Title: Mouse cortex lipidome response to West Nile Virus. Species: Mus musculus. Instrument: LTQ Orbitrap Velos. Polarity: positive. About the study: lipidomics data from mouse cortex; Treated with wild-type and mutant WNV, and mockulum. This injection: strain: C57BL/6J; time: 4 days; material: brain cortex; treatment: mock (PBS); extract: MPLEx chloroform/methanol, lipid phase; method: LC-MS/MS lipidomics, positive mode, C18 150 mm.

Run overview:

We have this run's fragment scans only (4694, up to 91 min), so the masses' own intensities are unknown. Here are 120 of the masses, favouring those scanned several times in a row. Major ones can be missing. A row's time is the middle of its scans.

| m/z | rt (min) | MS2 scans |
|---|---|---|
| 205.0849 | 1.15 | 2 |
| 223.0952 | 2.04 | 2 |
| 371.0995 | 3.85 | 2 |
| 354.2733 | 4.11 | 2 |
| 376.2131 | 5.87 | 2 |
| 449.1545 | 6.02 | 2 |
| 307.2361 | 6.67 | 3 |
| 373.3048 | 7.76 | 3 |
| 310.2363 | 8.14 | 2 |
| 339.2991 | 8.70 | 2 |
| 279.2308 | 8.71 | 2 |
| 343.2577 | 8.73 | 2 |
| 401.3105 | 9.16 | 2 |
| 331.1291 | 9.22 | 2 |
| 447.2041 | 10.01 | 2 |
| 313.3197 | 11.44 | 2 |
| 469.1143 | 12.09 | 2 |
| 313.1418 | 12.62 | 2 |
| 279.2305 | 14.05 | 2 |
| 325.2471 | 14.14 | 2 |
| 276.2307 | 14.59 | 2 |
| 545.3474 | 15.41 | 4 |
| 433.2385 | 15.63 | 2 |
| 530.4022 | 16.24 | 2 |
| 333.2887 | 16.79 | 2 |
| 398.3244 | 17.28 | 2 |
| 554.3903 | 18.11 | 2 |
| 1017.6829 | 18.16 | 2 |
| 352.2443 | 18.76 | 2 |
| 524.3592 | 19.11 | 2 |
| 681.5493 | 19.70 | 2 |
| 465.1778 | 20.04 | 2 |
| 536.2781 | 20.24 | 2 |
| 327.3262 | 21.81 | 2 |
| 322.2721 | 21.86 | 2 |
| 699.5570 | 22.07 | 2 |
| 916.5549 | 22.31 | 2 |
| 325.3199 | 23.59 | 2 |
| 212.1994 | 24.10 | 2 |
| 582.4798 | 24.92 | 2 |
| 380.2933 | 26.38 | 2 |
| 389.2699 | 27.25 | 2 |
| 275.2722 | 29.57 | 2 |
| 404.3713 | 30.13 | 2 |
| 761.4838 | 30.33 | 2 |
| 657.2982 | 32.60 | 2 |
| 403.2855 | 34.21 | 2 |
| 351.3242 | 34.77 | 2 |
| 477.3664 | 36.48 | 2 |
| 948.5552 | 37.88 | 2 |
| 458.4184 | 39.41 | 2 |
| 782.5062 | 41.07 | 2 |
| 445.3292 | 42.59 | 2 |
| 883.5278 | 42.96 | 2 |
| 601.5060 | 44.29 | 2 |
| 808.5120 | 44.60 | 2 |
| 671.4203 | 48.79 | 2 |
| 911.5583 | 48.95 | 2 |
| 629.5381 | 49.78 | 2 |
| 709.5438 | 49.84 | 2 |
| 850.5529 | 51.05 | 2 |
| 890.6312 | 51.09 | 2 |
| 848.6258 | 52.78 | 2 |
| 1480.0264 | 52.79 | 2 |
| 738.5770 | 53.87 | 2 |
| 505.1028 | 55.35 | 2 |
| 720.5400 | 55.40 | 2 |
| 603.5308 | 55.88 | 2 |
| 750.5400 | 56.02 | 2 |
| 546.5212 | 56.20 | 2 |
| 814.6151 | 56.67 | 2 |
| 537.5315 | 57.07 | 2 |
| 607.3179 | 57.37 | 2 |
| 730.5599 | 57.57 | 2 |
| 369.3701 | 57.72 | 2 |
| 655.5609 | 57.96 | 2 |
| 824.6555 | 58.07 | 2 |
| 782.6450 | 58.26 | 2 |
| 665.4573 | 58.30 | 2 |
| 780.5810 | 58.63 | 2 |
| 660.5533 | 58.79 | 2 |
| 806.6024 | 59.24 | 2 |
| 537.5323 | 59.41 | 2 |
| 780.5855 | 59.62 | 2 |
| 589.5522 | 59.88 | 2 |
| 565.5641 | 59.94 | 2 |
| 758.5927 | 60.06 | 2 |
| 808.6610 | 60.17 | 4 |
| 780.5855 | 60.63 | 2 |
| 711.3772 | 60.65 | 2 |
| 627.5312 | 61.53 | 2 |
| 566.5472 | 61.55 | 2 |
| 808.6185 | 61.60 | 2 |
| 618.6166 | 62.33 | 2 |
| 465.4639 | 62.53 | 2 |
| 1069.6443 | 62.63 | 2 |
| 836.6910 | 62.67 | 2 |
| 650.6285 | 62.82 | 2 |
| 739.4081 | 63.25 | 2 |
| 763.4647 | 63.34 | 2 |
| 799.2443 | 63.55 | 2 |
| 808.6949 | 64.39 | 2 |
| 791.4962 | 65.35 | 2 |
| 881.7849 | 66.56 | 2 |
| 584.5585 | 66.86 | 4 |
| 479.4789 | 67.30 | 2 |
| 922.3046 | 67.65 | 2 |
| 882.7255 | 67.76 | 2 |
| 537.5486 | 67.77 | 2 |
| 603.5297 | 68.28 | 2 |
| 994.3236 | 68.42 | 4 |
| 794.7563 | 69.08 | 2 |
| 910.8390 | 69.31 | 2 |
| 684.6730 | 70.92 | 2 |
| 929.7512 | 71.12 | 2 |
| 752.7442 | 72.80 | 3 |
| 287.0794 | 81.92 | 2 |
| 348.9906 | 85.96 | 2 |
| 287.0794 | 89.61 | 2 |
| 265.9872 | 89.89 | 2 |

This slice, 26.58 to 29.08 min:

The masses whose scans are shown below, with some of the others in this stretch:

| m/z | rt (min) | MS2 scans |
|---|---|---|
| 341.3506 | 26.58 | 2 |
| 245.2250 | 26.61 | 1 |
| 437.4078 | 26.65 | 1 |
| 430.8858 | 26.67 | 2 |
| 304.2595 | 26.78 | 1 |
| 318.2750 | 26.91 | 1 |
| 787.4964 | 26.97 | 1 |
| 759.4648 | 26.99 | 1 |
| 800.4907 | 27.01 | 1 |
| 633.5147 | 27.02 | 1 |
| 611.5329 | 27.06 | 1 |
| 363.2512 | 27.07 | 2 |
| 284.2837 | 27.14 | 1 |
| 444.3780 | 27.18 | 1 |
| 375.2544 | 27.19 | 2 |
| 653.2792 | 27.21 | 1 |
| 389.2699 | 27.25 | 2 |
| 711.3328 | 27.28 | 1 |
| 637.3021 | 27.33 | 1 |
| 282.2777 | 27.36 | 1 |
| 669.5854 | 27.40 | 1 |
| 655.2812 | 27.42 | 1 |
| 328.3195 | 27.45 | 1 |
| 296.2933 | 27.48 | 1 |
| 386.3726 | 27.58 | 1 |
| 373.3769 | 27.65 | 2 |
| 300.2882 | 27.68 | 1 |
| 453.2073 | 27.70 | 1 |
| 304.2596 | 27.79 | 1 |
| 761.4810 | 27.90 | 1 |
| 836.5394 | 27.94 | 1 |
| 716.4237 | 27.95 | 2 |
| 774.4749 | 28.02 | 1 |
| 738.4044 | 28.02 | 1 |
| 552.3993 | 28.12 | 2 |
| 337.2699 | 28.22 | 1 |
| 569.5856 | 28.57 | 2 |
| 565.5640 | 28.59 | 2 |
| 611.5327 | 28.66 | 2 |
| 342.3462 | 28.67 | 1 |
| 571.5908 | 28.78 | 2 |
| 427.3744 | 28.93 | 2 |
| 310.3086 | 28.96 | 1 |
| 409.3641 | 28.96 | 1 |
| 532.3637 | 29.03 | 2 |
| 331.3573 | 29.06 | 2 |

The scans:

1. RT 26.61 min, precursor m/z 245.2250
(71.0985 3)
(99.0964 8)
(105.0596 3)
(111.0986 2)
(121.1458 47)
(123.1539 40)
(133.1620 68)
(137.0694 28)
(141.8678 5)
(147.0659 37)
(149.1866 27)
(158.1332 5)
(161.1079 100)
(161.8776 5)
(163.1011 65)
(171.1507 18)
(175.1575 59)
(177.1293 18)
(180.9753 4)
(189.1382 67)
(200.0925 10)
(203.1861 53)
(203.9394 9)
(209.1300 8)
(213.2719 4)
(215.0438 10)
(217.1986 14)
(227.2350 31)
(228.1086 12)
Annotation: The ion is C18H29+. This scan alone may not settle the call. Some main peaks are unassigned, so the spectrum may be mixed.

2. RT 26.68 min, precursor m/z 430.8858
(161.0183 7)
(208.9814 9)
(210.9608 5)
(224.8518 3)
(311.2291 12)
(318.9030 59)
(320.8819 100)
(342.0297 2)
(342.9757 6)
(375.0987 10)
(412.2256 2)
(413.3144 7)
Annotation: Reads as inorganic or metal-containing ion. This scan alone may not settle the call. (p = 0.78)

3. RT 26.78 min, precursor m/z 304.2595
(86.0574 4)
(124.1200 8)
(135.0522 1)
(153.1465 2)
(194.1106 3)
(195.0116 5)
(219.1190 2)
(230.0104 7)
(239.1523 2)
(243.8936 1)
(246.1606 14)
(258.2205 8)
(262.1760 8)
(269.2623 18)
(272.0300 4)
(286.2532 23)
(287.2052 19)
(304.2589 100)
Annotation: The ion is C18H35NNaO+. This ion alone may not settle the call.

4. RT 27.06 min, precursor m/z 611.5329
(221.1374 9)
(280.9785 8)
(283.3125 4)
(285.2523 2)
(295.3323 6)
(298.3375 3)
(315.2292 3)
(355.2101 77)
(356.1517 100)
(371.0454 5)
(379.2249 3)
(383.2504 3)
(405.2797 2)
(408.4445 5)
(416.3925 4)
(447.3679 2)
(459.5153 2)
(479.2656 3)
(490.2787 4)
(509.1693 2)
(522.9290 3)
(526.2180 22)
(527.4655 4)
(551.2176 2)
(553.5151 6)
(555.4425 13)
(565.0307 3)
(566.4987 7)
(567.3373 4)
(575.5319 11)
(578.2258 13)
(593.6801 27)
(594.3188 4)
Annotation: Reads as siloxane background ion. This scan alone may not settle the call. (p = 0.93)

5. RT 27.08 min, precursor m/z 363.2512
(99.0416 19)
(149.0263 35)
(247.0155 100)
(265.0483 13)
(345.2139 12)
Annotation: The ion is C22H35O4+. This scan alone may not settle the call. Some main peaks are unassigned, so the spectrum may be mixed.

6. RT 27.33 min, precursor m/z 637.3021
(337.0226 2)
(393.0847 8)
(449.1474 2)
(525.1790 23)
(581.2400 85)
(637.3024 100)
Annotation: Candidate ion formulas, none certain: C29H49O15+, score 0.81. If right, neutral C29H48O15, [M+H]+. Assuming C29H49O15+: peaks explained: 581.2400 C25H41O15+, 525.1790 C21H33O15+, 393.0847 C11H21O15+. Precursor loses C4H8 to 581.2400.

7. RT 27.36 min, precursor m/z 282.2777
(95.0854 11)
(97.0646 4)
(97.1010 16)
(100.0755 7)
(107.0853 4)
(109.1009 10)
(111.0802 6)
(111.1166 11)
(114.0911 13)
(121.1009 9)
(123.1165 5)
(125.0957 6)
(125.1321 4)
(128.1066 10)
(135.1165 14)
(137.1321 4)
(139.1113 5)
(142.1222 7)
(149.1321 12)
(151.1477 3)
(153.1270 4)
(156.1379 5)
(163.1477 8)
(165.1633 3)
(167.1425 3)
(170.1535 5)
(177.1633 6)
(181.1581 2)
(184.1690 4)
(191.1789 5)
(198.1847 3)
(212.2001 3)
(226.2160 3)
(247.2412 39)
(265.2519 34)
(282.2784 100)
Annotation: A weak lead: FA 18:1 amide, C18H35NO, [M+H]+. (p = 0.53).
Peak assignments: 282.2784 precursor; 265.2519 C18H33O+ (NH3 lost); 247.2412 C18H31+ (H2O + NH3 lost); 226.2160 C14H28NO+ (C4H8 lost); 212.2001 C13H26NO+ (C5H10 lost); 198.1847 C12H24NO+ (C6H12 lost); 184.1690 C11H22NO+ (C7H14 lost); 181.1581 C12H21O+ (C6H15N lost); 170.1535 C10H20NO+ (C8H16 lost); 167.1425 C11H19O+ (C7H17N lost); 165.1633 C12H21+ (C6H15NO lost); 156.1379 C9H18NO+ (C9H18 lost); 153.1270 C10H17O+ (C8H19N lost); 151.1477 C11H19+ (C7H17NO lost); 149.1321 C11H17+; 142.1222 C8H16NO+ (C10H20 lost); 139.1113 C9H15O+ (C9H21N lost); 137.1321 C10H17+ (C8H19NO lost); 135.1165 C10H15+; 128.1066 C7H14NO+ (C11H22 lost); 125.1321 C9H17+ (C9H19NO lost); 125.0957 C8H13O+ (C10H23N lost); 123.1165 C9H15+ (C9H21NO lost); 121.1009 C9H13+; 114.0911 C6H12NO+ (C12H24 lost); 111.1166 C8H15+ (C10H21NO lost); 111.0802 C7H11O+ (C11H25N lost); 109.1009 C8H13+ (C10H23NO lost); 107.0853 C8H11+; 100.0755 C5H10NO+ (C13H26 lost); 97.1010 C7H13+ (C11H23NO lost); 97.0646 C6H9O+ (C12H27N lost); 95.0854 C7H11+ (C11H25NO lost)

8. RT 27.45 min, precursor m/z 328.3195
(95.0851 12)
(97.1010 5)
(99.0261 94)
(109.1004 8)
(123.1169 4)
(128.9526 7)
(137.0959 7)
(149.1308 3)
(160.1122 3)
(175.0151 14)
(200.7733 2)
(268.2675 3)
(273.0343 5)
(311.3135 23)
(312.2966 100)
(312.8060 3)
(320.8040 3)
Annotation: Best ion formula, uncertain: C20H42NO2+. Some main peaks are unassigned, so the spectrum may be mixed.

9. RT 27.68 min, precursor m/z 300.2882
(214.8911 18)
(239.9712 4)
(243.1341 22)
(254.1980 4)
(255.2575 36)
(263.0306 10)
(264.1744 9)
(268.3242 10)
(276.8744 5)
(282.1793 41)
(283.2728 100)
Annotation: The ion is C18H38NO2+. Some main peaks are unassigned, so the spectrum may be mixed.

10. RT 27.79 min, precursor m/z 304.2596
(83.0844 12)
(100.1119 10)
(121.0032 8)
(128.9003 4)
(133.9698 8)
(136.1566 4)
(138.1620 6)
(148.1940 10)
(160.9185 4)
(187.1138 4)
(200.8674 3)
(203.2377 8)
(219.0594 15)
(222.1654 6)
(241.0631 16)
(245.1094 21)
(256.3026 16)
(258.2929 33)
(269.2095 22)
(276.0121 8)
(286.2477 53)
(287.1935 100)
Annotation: The ion is C18H35NNaO+. This ion alone may not settle the call.

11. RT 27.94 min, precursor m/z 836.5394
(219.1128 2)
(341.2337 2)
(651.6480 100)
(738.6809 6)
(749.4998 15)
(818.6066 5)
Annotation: The ion is C46H79NO10P+. This scan alone may not settle the call. Some main peaks are unassigned, so the spectrum may be mixed.

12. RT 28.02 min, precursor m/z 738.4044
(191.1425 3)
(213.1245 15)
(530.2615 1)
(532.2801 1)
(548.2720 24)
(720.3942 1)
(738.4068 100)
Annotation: No confident match or formula.

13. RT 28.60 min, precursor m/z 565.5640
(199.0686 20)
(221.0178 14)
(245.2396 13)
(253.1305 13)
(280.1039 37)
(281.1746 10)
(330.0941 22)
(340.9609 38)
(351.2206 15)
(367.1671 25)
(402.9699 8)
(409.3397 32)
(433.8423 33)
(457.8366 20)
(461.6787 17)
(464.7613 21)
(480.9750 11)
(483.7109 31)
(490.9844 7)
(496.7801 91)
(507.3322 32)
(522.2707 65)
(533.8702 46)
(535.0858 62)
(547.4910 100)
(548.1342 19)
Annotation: The ion is C36H73N2O2+. This scan alone may not settle the call.

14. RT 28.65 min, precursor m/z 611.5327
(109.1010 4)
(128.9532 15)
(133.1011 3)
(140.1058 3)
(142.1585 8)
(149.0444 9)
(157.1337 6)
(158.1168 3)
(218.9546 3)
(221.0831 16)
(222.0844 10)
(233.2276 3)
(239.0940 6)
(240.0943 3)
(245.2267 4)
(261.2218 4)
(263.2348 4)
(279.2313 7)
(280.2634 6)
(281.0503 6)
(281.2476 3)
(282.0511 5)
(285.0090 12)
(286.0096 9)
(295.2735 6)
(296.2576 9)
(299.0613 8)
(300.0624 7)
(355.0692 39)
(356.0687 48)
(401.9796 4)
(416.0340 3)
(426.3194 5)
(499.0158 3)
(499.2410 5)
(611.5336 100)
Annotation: Small ions: 157.1337 C8H17N2O+, 142.1585 C9H20N+, 133.1011 C10H13+, 109.1010 C8H13+.

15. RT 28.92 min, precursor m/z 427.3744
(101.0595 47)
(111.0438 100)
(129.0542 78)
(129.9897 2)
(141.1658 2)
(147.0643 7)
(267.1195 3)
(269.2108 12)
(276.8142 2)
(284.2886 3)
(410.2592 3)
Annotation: Ion C26H51O4+, likely [M+H]+ of C26H50O4; structure open. (p = 0.99). Class: Fatty Acyls.
Peak assignments: 269.2108 C16H29O3+ (C10H22O lost); 147.0643 C6H11O4+; 129.0542 C6H9O3+; 111.0438 C6H7O2+; 101.0595 C5H9O2+
Chance of each structure for C26H50O4 [M+H]+: bis(8-methylnonyl) hexanedioate, CC(C)CCCCCCCOC(=O)CCCCC(=O)OCCCCCCCC(C)C (21%); didecyl hexanedioate, CCCCCCCCCCOC(=O)CCCCC(=O)OCCCCCCCCCC (8%); bis(5-methyl-2-propan-2-ylhexyl) hexanedioate, CC(C)CCC(COC(=O)CCCCC(=O)OCC(CCC(C)C)C(C)C)C(C)C (3%); not listed (68%)

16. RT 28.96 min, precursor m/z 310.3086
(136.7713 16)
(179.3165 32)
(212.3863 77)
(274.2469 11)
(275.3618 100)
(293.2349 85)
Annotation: Best ion formula, uncertain: C20H40NO+. This scan alone may not settle the call. Some main peaks are unassigned, so the spectrum may be mixed.

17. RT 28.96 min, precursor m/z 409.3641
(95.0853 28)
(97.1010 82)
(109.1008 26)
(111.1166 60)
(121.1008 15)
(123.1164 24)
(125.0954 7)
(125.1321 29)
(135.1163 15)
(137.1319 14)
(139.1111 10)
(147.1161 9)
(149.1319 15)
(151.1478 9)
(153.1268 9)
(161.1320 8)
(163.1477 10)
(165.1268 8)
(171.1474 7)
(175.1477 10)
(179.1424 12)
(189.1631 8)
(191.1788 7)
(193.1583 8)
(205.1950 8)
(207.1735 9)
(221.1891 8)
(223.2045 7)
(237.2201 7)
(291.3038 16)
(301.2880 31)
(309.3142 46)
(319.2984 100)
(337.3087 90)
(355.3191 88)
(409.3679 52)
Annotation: The ion is C26H49O3+. (p = 0.93).
Peak assignments: 409.3679 precursor; 355.3191 C22H43O3+ (C4H6 lost); 337.3087 C22H41O2+ (C4H8O lost); 319.2984 C22H39O+ (C4H10O2 lost); 309.3142 C21H41O+ (C5H8O2 lost); 291.3038 C21H39+ (C5H10O3 lost); 237.2201 C16H29O+ (C10H20O2 lost); 223.2045 C15H27O+ (C11H22O2 lost); 221.1891 C15H25O+ (C11H24O2 lost); 207.1735 C14H23O+; 205.1950 C15H25+; 193.1583 C13H21O+; 191.1788 C14H23+; 189.1631 C14H21+; 179.1424 C12H19O+; 175.1477 C13H19+; 165.1268 C11H17O+; 163.1477 C12H19+; 161.1320 C12H17+; 153.1268 C10H17O+; 151.1478 C11H19+; 149.1319 C11H17+; 147.1161 C11H15+; 139.1111 C9H15O+; 137.1319 C10H17+; 135.1163 C10H15+; 125.1321 C9H17+; 125.0954 C8H13O+; 123.1164 C9H15+; 121.1008 C9H13+; 111.1166 C8H15+; 109.1008 C8H13+; 97.1010 C7H13+; 95.0853 C7H11+

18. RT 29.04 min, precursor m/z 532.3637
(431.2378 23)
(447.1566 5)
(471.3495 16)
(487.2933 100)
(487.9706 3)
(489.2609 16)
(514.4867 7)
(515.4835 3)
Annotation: Candidate ion formulas, none certain: C28H54NO6S+, score 0.10.

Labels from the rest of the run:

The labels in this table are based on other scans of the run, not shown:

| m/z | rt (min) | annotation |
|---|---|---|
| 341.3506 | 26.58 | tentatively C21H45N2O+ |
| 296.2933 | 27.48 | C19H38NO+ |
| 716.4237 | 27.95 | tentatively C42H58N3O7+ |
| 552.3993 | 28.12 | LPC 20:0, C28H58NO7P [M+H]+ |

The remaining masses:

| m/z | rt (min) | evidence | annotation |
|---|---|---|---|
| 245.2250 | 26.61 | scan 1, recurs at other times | probably C18H29+ (the spectrum may be mixed) (perhaps background, or a peak's tail) |
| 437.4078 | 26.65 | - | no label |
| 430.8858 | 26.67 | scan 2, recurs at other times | probably an inorganic or metal-containing ion (perhaps background, or a peak's tail) |
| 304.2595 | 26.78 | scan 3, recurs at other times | probably C18H35NNaO+ (perhaps background, or a peak's tail) |
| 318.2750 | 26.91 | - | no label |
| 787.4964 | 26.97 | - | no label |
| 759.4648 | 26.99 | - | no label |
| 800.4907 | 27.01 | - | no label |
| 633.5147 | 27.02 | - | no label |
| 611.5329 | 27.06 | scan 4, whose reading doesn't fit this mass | no label |
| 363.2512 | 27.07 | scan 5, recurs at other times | probably C22H35O4+ (the spectrum may be mixed) (perhaps background, or a peak's tail) |
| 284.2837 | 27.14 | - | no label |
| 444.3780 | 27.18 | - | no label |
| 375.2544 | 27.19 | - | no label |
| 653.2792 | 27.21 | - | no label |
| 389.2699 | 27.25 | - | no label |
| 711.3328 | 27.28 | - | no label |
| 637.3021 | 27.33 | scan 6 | no label |
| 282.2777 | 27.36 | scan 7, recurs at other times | tentatively FA 18:1 amide, C18H35NO [M+H]+, usually a lab contaminant (perhaps background, or a peak's tail) |
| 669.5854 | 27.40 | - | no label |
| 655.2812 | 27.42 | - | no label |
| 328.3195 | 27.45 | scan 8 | tentatively C20H42NO2+ (the spectrum may be mixed) |
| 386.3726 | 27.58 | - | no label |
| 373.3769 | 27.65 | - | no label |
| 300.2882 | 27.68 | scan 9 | probably C18H38NO2+ (the spectrum may be mixed) |
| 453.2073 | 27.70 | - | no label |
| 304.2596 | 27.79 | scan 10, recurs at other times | probably C18H35NNaO+ (perhaps background, or a peak's tail) |
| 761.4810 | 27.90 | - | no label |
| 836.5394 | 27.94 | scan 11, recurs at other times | probably C46H79NO10P+ (the spectrum may be mixed) (perhaps background, or a peak's tail) |
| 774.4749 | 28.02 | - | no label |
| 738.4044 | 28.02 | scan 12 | no label |
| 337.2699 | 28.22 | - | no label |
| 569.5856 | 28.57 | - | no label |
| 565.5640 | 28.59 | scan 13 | probably C36H73N2O2+ |
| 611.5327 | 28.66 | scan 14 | no label |
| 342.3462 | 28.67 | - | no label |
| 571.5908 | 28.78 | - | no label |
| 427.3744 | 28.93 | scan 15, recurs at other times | probably C26H50O4 [M+H]+ (perhaps background, or a peak's tail) |
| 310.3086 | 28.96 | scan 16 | tentatively C20H40NO+ (the spectrum may be mixed) |
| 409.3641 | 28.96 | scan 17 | C26H49O3+ |
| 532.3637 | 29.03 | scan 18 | no label |
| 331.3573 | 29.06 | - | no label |